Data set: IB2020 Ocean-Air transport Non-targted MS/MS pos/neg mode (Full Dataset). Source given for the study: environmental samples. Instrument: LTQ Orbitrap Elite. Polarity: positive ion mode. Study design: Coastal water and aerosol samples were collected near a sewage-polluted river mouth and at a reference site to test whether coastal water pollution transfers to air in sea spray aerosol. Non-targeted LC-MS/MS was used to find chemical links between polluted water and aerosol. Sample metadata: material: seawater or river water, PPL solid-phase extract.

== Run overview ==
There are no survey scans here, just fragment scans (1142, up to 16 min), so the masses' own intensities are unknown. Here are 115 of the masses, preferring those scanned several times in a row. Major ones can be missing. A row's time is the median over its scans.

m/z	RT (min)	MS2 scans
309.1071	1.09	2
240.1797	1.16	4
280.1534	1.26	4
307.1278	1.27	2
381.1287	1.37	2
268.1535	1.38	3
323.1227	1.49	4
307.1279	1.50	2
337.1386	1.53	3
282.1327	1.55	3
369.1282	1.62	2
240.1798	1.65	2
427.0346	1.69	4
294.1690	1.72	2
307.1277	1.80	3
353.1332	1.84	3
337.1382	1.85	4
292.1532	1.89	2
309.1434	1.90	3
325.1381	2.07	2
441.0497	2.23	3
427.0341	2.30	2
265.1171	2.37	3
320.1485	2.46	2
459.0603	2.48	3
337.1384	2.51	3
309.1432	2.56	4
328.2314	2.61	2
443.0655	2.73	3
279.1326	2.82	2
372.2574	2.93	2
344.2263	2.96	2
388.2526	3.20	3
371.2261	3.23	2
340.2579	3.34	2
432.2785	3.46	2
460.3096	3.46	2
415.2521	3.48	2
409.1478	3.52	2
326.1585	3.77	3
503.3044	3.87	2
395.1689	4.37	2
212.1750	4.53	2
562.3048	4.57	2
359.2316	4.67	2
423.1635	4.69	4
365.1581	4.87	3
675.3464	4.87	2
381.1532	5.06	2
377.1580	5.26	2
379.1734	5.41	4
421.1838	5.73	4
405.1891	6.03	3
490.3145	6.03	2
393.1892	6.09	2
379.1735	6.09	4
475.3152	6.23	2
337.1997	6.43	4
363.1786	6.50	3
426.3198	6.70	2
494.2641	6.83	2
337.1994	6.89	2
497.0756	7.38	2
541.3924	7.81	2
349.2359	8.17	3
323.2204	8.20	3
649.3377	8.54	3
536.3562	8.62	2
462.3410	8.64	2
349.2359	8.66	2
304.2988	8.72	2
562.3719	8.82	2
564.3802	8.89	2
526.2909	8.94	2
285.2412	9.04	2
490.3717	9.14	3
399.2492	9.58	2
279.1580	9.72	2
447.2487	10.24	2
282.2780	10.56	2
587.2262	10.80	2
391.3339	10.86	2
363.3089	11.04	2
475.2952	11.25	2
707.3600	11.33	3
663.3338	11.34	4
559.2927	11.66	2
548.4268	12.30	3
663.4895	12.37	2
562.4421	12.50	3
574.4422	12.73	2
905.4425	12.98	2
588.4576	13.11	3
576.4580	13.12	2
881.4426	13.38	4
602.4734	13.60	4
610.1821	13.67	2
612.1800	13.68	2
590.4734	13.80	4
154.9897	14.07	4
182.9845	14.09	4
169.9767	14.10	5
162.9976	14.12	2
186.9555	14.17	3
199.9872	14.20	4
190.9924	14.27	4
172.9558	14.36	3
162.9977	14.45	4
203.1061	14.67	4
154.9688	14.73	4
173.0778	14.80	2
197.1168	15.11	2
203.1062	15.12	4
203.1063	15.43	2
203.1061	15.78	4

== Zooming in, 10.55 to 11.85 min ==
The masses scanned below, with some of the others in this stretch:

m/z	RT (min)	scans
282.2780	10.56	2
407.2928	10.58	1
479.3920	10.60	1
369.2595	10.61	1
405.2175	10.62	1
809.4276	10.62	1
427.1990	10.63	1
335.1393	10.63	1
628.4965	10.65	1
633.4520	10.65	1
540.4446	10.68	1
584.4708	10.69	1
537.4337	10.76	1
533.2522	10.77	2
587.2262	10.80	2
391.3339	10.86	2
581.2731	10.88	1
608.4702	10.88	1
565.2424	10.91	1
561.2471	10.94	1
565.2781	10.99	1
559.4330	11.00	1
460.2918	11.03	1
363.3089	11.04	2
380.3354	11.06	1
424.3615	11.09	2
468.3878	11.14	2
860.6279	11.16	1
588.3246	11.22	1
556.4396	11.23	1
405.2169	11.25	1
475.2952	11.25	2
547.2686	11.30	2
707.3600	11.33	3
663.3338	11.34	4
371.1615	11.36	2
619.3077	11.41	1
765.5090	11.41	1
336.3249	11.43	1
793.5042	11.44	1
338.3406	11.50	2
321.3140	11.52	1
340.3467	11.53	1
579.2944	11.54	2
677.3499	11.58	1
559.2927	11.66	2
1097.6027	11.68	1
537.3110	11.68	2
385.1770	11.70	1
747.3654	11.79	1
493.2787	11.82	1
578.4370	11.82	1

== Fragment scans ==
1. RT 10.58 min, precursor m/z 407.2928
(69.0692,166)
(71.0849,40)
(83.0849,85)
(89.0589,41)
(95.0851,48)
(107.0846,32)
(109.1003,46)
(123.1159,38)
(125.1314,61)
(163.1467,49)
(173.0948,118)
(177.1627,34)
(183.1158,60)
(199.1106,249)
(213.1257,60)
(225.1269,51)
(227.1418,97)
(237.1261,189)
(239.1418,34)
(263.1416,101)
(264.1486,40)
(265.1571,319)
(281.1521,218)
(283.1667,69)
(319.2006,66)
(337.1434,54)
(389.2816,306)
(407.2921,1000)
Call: The ion is C28H39O2+. Confidence 0.97.
Peaks:
69.0692 = C5H9+
71.0849 = C5H11+
83.0849 = C6H11+
95.0851 = C7H11+
107.0846 = C8H11+
109.1003 = C8H13+
123.1159 = C9H15+
125.1314 = C9H17+
163.1467 = C12H19+
173.0948 = C12H13O+
177.1627 = C13H21+
183.1158 = C14H15+
199.1106 = C14H15O+
213.1257 = C15H17O+
225.1269 = C16H17O+
227.1418 = C16H19O+
237.1261 = C17H17O+
239.1418 = C17H19O+
263.1416 = C19H19O+
264.1486 = C19H20O+•
265.1571 = C19H21O+
281.1521 = C19H21O2+
283.1667 = C19H23O2+
389.2816 = C28H37O+ loss of H2O
407.2921 = precursor

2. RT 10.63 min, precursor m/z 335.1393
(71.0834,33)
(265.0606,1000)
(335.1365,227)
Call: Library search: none. Formula candidates: C18H24O4P+ 0.13.

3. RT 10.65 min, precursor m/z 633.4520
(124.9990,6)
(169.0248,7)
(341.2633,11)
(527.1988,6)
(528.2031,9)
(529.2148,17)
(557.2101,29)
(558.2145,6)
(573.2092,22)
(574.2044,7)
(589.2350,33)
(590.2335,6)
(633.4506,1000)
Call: The ion is C32H66NaO10+. This ion alone may not settle the call.

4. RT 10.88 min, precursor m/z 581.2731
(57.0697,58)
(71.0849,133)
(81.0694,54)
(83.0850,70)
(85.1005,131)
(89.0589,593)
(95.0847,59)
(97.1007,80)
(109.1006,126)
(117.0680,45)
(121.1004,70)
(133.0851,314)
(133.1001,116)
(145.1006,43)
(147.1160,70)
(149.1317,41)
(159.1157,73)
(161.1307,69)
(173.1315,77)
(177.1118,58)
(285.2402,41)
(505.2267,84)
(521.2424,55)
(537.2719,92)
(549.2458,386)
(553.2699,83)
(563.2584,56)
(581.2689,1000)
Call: Tentative composition C34H37N4O5+. Confidence 0.59.
Peaks:
57.0697 = C4H9+
71.0849 = C5H11+
81.0694 = C6H9+
83.0850 = C6H11+
85.1005 = C6H13+
95.0847 = C7H11+
97.1007 = C7H13+
109.1006 = C8H13+
121.1004 = C9H13+
133.1001 = C10H13+
145.1006 = C11H13+
147.1160 = C11H15+
149.1317 = C11H17+
159.1157 = C12H15+
161.1307 = C12H17+
173.1315 = C13H17+
549.2458 = C33H33N4O4+ loss of CH4O
581.2689 = precursor

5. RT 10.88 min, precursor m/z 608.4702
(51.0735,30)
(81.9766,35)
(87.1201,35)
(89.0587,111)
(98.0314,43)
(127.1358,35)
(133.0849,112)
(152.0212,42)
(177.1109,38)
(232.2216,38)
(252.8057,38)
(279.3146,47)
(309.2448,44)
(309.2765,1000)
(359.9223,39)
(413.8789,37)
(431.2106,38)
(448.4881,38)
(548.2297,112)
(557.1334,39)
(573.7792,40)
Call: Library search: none. Formula candidates: C32H66NO9+ 0.12. By mass alone: 133.0849 C6H13O3+, 89.0587 C4H9O2+.

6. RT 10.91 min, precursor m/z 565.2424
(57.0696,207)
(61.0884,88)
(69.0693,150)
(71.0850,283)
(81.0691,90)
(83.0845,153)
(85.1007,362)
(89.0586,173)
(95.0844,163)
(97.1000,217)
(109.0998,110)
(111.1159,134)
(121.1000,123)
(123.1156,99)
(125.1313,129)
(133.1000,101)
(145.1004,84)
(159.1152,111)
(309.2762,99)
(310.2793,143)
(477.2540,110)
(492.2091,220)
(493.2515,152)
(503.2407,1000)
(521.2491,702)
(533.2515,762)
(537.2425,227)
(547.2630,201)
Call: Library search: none. Formula candidates: C32H37O9+ 0.12. By mass alone: 145.1004 C11H13+, 133.1000 C10H13+, 125.1313 C9H17+, 123.1156 C9H15+, 121.1000 C9H13+, 111.1159 C8H15+, 97.1000 C7H13+, 95.0844 C7H11+, 89.0586 C4H9O2+, 85.1007 C6H13+, 83.0845 C6H11+, 81.0691 C6H9+, 71.0850 C5H11+, 69.0693 C5H9+, 57.0696 C4H9+. Often a marker: 89.0586 (polyethylene glycol unit); isomers are possible.

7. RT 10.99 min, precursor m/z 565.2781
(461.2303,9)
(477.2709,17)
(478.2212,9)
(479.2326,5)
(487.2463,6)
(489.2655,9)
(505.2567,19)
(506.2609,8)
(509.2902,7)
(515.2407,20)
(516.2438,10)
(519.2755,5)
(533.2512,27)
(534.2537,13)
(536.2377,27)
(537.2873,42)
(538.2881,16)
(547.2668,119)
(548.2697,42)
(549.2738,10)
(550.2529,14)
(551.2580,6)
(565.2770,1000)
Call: Ion C34H37N4O4+, likely [M+H]+ of C34H36N4O4; structure open. Confidence 0.86.
Peaks:
461.2303 = C30H29N4O+
487.2463 = C32H31N4O+ loss of C2H6O3
505.2567 = C32H33N4O2+ loss of C2H4O2
515.2407 = C33H31N4O2+
533.2512 = C33H33N4O3+ loss of CH4O
536.2377 = C32H32N4O4+•
547.2668 = C34H35N4O3+ loss of H2O
550.2529 = C33H34N4O4+•
565.2770 = precursor
Chance of each structure for C34H36N4O4 [M+H]+:
C=Cc1c2[nH]c(c1C)C=C1NC(=C(CC)C1C)C1=c3[nH]c(c(C)c3C(=O)C1C(=O)OC)=Cc1[nH]c(c(=CO)c1CC)=C2: 0.14
something else: 0.86

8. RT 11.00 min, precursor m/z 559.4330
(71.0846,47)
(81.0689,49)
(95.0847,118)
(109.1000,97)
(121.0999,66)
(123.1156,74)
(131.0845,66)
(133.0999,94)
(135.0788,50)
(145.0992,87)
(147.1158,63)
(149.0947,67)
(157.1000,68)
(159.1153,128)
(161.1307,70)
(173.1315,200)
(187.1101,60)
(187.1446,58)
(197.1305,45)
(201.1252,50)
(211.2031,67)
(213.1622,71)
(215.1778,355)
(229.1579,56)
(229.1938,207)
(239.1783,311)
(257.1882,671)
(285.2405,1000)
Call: The ion is C35H59O5+. Confidence 1.00.
Peaks:
71.0846 = C5H11+
81.0689 = C6H9+
95.0847 = C7H11+
109.1000 = C8H13+
121.0999 = C9H13+
123.1156 = C9H15+
131.0845 = C10H11+
133.0999 = C10H13+
135.0788 = C9H11O+
147.1158 = C11H15+
149.0947 = C10H13O+
157.1000 = C12H13+
159.1153 = C12H15+
161.1307 = C12H17+
173.1315 = C13H17+
187.1101 = C13H15O+
197.1305 = C15H17+
201.1252 = C14H17O+
213.1622 = C16H21+
215.1778 = C16H23+
229.1579 = C16H21O+
229.1938 = C17H25+
239.1783 = C18H23+
257.1882 = C18H25O+
285.2405 = C17H33O3+

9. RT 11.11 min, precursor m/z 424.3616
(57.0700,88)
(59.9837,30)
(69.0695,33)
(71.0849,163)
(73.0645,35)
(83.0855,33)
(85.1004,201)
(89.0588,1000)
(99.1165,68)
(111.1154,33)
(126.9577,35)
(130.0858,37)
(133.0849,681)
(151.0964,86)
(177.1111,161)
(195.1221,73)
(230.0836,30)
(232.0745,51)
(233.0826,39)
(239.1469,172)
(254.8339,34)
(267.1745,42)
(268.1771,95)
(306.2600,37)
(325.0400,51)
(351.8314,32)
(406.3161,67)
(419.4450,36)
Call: [M+NH4]+ of C22H46O6; probably Laureth-5, CCCCCCCCCCCCOCCOCCOCCOCCOCCO or a near isomer. Confidence 0.73. Likely class: Organooxygen compounds.
Peaks:
57.0700 = C4H9+
71.0849 = C5H11+
85.1004 = C6H13+
99.1165 = C7H15+
151.0964 = C6H15O4+
195.1221 = C8H19O5+
239.1469 = C10H23O6+
Chance of each structure for C22H46O6 [M+NH4]+:
Laureth-5, CCCCCCCCCCCCOCCOCCOCCOCCOCCO: 0.46
CCCCCCCCCCC(C)OCCOCCOCCOCCOCCO: 0.17
CCCCCCCCCC(CC)OCCOCCOCCOCCOCCO: 0.09
CCCCCCCC(CCCC)OCCOCCOCCOCCOCCO: 0.04
something else: 0.24

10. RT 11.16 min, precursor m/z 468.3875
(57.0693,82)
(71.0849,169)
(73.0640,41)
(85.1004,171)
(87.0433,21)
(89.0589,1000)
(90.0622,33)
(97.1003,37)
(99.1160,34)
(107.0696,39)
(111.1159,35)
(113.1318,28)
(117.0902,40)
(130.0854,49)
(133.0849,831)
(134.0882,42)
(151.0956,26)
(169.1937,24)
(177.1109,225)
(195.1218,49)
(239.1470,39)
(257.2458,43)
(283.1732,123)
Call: Ion C24H54NO7+, likely [M+NH4]+ of C24H50O7; structure open. Confidence 0.81. Likely class: Organooxygen compounds.
Peaks:
57.0693 = C4H9+
71.0849 = C5H11+
73.0640 = C4H9O+
85.1004 = C6H13+
117.0902 = C6H13O2+
195.1218 = C8H19O5+
257.2458 = C16H33O2+
283.1732 = C12H27O7+
Chance of each structure for C24H50O7 [M+NH4]+:
Hexaethylene glycol monododecyl ether, CCCCCCCCCCCCOCCOCCOCCOCCOCCOCCO: 0.38
CCCCCCCCCCC(C)OCCOCCOCCOCCOCCOCCO (in silico): 0.05
something else: 0.57

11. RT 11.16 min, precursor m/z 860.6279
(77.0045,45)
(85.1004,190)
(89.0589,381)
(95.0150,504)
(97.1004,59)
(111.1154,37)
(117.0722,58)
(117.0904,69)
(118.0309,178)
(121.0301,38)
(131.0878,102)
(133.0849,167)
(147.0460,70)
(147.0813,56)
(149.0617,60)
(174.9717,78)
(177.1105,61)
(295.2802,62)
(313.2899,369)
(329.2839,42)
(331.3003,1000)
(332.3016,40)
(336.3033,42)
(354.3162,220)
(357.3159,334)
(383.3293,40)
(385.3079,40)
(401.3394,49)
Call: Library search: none. Formula: undetermined. By mass alone: 133.0849 C6H13O3+, 117.0904 C6H13O2+, 97.1004 C7H13+, 89.0589 C4H9O2+, 85.1004 C6H13+. Often a marker: 133.0849 (polyethylene glycol unit), 89.0589 (polyethylene glycol unit); isomers are possible.

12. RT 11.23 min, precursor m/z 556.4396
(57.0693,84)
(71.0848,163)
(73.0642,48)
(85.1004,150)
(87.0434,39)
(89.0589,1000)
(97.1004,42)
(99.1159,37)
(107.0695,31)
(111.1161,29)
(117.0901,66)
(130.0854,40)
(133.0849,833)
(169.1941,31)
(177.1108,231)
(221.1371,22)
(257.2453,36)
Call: [M+NH4]+ of C28H58O9; a weak lead is Octaethylene glycol monododecyl ether, CCCCCCCCCCCCOCCOCCOCCOCCOCCOCCOCCOCCO or something close to it. Confidence 0.57.
Peaks:
57.0693 = C4H9+
71.0848 = C5H11+
73.0642 = C4H9O+
85.1004 = C6H13+
89.0589 = C4H9O2+
97.1004 = C7H13+
117.0901 = C6H13O2+
133.0849 = C6H13O3+
177.1108 = C8H17O4+

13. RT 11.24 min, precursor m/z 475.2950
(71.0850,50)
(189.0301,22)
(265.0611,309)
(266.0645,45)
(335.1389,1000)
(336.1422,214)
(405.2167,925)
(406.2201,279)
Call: Tentative composition C28H44O4P+. Confidence 0.85.
Peaks:
71.0850 = C5H11+
265.0611 = C13H14O4P+
335.1389 = C18H24O4P+
405.2167 = C23H34O4P+ loss of C5H10

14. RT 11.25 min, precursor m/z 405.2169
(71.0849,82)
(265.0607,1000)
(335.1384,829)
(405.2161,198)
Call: Ion C23H34O4P+, likely [M+H]+ of C23H33O4P; structure open. Confidence 0.87.
Peaks:
71.0849 = C5H11+
265.0607 = C13H14O4P+
335.1384 = C18H24O4P+ loss of C5H10
405.2161 = precursor
Chance of each structure for C23H33O4P [M+H]+:
CCC(C)(C)c1ccc(OP(=O)(OC)Oc2ccc(C(C)(C)CC)cc2)cc1 (in silico): 0.17
something else: 0.83

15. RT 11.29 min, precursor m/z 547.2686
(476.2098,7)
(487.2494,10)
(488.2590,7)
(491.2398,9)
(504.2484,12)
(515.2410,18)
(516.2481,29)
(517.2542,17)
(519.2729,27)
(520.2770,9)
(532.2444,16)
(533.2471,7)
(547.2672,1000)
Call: Tentative composition C34H35N4O3+. Confidence 0.54.
Peaks:
476.2098 = C34H26N3+
491.2398 = C31H31N4O2+ loss of C3H4O
515.2410 = C33H31N4O2+ loss of CH4O
516.2481 = C33H32N4O2+•
519.2729 = C33H35N4O2+ loss of CO
532.2444 = C33H32N4O3+•
547.2672 = precursor
Chance of each structure for C34H34N4O3 [M+H]+:
C=CC1=C(C)C2=NC1=CC1=NC(=CC3=C(C)C4=C(O)C5(OC)C(=O)CCC6C(=C5C4=N3)NC(=C2)C6C)C(CC)=C1C: 0.45
something else: 0.55

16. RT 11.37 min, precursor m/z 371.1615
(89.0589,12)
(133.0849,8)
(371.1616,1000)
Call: Likely siloxane background ion. A better scan would help confirm this. Confidence 0.93.

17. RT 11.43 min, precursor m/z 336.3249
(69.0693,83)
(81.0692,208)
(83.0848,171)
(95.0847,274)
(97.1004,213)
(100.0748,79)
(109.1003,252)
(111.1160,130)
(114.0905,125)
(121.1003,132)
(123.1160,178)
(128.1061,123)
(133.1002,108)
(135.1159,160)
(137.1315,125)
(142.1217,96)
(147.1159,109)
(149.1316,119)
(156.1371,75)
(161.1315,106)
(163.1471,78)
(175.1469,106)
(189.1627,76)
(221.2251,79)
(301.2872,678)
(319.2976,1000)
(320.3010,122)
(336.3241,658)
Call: A weak lead: FA 22:2 amide, C22H41NO, [M+H]+. Confidence 0.63.
Peaks:
69.0693 = C5H9+
81.0692 = C6H9+
83.0848 = C6H11+
95.0847 = C7H11+
97.1004 = C7H13+
100.0748 = C5H10NO+
109.1003 = C8H13+
111.1160 = C8H15+
114.0905 = C6H12NO+
121.1003 = C9H13+
123.1160 = C9H15+
128.1061 = C7H14NO+
133.1002 = C10H13+
135.1159 = C10H15+
137.1315 = C10H17+
142.1217 = C8H16NO+
147.1159 = C11H15+
149.1316 = C11H17+
156.1371 = C9H18NO+
161.1315 = C12H17+
163.1471 = C12H19+
175.1469 = C13H19+
221.2251 = C16H29+
301.2872 = C22H37+ loss of H2O + NH3
319.2976 = C22H39O+ loss of NH3
336.3241 = precursor

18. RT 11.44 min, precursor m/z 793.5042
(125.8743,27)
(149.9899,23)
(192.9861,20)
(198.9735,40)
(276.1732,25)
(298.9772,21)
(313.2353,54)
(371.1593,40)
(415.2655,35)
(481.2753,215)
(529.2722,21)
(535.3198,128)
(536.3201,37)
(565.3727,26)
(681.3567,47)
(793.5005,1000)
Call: Ion C42H74NaO12+, likely [M+Na]+ of C42H74O12; structure open. A better scan would help confirm this. Confidence 0.73.
Peaks:
313.2353 = C18H33O4+
415.2655 = C22H39O7+
535.3198 = C28H48NaO8+
793.5005 = precursor

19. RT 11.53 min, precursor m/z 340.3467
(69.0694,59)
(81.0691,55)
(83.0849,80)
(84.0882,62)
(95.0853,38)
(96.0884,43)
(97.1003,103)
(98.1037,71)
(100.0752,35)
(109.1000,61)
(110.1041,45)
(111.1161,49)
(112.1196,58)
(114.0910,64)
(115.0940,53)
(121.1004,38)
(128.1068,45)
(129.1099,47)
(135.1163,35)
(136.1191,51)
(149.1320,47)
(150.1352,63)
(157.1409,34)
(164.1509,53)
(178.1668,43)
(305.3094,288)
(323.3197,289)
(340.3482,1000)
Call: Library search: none. Formula: undetermined. Losses from the precursor: NH3 to 323.3197, H2O + NH3 to 305.3094. By mass alone: 135.1163 C10H15+, 121.1004 C9H13+, 114.0910 C6H12NO+, 111.1161 C8H15+, 109.1000 C8H13+, 100.0752 C5H10NO+, 97.1003 C7H13+, 95.0853 C7H11+, 83.0849 C6H11+, 81.0691 C6H9+, 69.0694 C5H9+.

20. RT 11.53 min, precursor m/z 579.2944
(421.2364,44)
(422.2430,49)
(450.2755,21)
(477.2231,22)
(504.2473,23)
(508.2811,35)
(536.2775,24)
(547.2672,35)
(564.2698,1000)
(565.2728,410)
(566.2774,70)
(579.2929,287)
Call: Ion C35H39N4O4+, likely [M+H]+ of C35H38N4O4; structure open. Confidence 0.73.
Peaks:
421.2364 = C28H29N4+
564.2698 = C34H36N4O4+•
579.2929 = precursor
Chance of each structure for C35H38N4O4 [M+H]+:
CCC1=C(C)C2=NC1=CC1=C(C)C3=C(O)CC(=C4NC(=C(C)C5=NC(=C2)C(C(C)=O)=C5C)C(C)C4CCC(=O)OC)C3=N1: 0.14
CCC(O)=C1C2=NC(=C1C)C=C1NC(=C3CC(=O)C4=C(C)C(=CC5=NC(=C2)C(C)=C5CC)N=C34)C(CCC(=O)OC)C1C: 0.09
something else: 0.77

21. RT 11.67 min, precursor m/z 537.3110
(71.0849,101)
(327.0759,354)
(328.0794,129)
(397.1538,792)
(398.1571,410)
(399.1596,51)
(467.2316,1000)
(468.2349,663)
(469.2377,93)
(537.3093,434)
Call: [M+H]+ of C33H45O4P; a weak lead is tris[4-(2-methylbutan-2-yl)phenyl] phosphate, CCC(C)(C)c1ccc(OP(=O)(Oc2ccc(C(C)(C)CC)cc2)Oc2ccc(C(C)(C)CC)cc2)cc1 or something close to it. Confidence 0.50.
Peaks:
71.0849 = C5H11+
327.0759 = C18H16O4P+
397.1538 = C23H26O4P+
467.2316 = C28H36O4P+ loss of C5H10
537.3093 = precursor
Chance of each structure for C33H45O4P [M+H]+:
tris[4-(2-methylbutan-2-yl)phenyl] phosphate, CCC(C)(C)c1ccc(OP(=O)(Oc2ccc(C(C)(C)CC)cc2)Oc2ccc(C(C)(C)CC)cc2)cc1: 0.42
tris[2-(2-methylbutan-2-yl)phenyl] phosphate, CCC(C)(C)c1ccccc1OP(=O)(Oc1ccccc1C(C)(C)CC)Oc1ccccc1C(C)(C)CC: 0.10
something else: 0.48

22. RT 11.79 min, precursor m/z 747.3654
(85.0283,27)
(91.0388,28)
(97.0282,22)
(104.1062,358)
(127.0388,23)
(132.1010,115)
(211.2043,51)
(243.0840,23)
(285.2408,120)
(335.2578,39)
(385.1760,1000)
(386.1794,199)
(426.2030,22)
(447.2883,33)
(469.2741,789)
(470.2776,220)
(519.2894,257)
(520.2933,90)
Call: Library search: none. Formula: undetermined. By mass alone: 132.1010 C6H14NO2+, 104.1062 C5H14NO+. Often a marker: 104.1062 (choline); isomers are possible.

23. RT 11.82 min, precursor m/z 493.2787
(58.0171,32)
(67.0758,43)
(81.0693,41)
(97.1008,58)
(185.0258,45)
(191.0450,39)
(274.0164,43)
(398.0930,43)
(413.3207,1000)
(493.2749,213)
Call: Tentative composition C22H46NaO8S+. Confidence 0.68.
Peaks:
81.0693 = C6H9+
97.1008 = C7H13+
185.0258 = C8H9O3S+
413.3207 = C22H46NaO5+ loss of SO3
493.2749 = precursor
Chance of each structure for C22H46O8S [M+Na]+:
CCCCCCCCCCCCCCOCCOCCOCCOCCOS(=O)(=O)O: 0.17
CCCCCCCCCCCCCCCCOCC(O)COCC(O)COS(=O)(=O)O (in silico): 0.03
something else: 0.80

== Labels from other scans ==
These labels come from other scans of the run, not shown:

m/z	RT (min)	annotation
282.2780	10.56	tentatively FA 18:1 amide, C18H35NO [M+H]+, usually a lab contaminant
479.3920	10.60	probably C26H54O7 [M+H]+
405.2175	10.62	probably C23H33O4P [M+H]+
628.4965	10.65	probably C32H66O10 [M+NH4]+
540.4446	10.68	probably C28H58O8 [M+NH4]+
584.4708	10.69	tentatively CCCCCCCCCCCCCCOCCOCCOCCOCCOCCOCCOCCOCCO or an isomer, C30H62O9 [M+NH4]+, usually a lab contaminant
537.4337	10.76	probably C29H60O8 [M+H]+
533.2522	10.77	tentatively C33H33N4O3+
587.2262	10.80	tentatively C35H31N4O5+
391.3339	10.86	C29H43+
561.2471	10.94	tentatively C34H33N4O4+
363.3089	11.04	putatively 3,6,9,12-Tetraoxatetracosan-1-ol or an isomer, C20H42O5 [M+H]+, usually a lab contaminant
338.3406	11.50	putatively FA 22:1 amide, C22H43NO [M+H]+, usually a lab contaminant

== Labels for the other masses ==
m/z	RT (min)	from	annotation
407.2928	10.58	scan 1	C28H39O2+
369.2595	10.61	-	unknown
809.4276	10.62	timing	probably [2M+H]+ of the molecule that gives 405.2175 (C23H33O4P)
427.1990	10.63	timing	probably [M+Na]+ of the molecule that gives 405.2175 (C23H33O4P)
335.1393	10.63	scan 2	unknown
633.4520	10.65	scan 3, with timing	probably [M+Na]+ of the molecule that gives 628.4965 (C32H66O10)
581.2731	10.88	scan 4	tentatively C34H37N4O5+
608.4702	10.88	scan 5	unknown
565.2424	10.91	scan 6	unknown
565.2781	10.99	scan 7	probably C34H36N4O4 [M+H]+
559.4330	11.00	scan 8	C35H59O5+
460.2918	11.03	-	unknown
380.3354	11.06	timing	probably [M+NH4]+ of the molecule that gives 363.3089 (putatively 3,6,9,12-Tetraoxatetracosan-1-ol or an isomer), usually a lab contaminant
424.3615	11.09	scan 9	likely Laureth-5 or an isomer, C22H46O6 [M+NH4]+, usually a lab contaminant
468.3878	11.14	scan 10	probably C24H50O7 [M+NH4]+, in a PEG-type series, so probably a contaminant
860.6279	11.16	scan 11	unknown
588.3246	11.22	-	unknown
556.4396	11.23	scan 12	tentatively Octaethylene glycol monododecyl ether or an isomer, C28H58O9 [M+NH4]+, usually a lab contaminant
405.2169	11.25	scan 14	probably C23H33O4P [M+H]+
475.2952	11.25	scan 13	tentatively C28H44O4P+
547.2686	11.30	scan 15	tentatively C34H35N4O3+
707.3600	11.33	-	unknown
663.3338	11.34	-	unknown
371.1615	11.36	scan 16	probably a siloxane background ion
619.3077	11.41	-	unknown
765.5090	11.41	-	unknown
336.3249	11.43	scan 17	tentatively FA 22:2 amide, C22H41NO [M+H]+, usually a lab contaminant
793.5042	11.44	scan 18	probably C42H74O12 [M+Na]+
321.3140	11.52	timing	probably [M+H-NH3]+ of the molecule that gives 338.3406 (putatively FA 22:1 amide), usually a lab contaminant
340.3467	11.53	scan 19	unknown
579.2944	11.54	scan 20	probably C35H38N4O4 [M+H]+
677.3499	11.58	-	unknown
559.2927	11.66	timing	probably [M+Na]+ of the molecule that gives 537.3110 (tentatively tris[4-(2-methylbutan-2-yl)phenyl] phosphate or an isomer), usually a lab contaminant
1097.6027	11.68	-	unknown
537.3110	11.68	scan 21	tentatively tris[4-(2-methylbutan-2-yl)phenyl] phosphate or an isomer, C33H45O4P [M+H]+, usually a lab contaminant
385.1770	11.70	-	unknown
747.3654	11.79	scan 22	unknown
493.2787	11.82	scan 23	tentatively C22H46NaO8S+
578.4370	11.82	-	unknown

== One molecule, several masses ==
- At 10.62 min, 3 masses probably come from one molecule, C23H33O4P: 405.2175 [M+H]+, 427.1990 [M+Na]+ and 809.4276 [2M+H]+.
- At 10.65 min, 2 masses probably come from one molecule, C32H66O10: 628.4965 [M+NH4]+ and 633.4520 [M+Na]+.
- At 11.04 min, 2 masses probably come from one molecule, putatively 3,6,9,12-Tetraoxatetracosan-1-ol or an isomer (C20H42O5), usually a lab contaminant: 363.3089 [M+H]+ and 380.3354 [M+NH4]+.
- At 11.50 min, 2 masses probably come from one molecule, putatively FA 22:1 amide (C22H43NO), usually a lab contaminant: 338.3406 [M+H]+ and 321.3140 [M+H-NH3]+.
- At 11.68 min, 2 masses probably come from one molecule, tentatively tris[4-(2-methylbutan-2-yl)phenyl] phosphate or an isomer (C33H45O4P), usually a lab contaminant: 537.3110 [M+H]+ and 559.2927 [M+Na]+.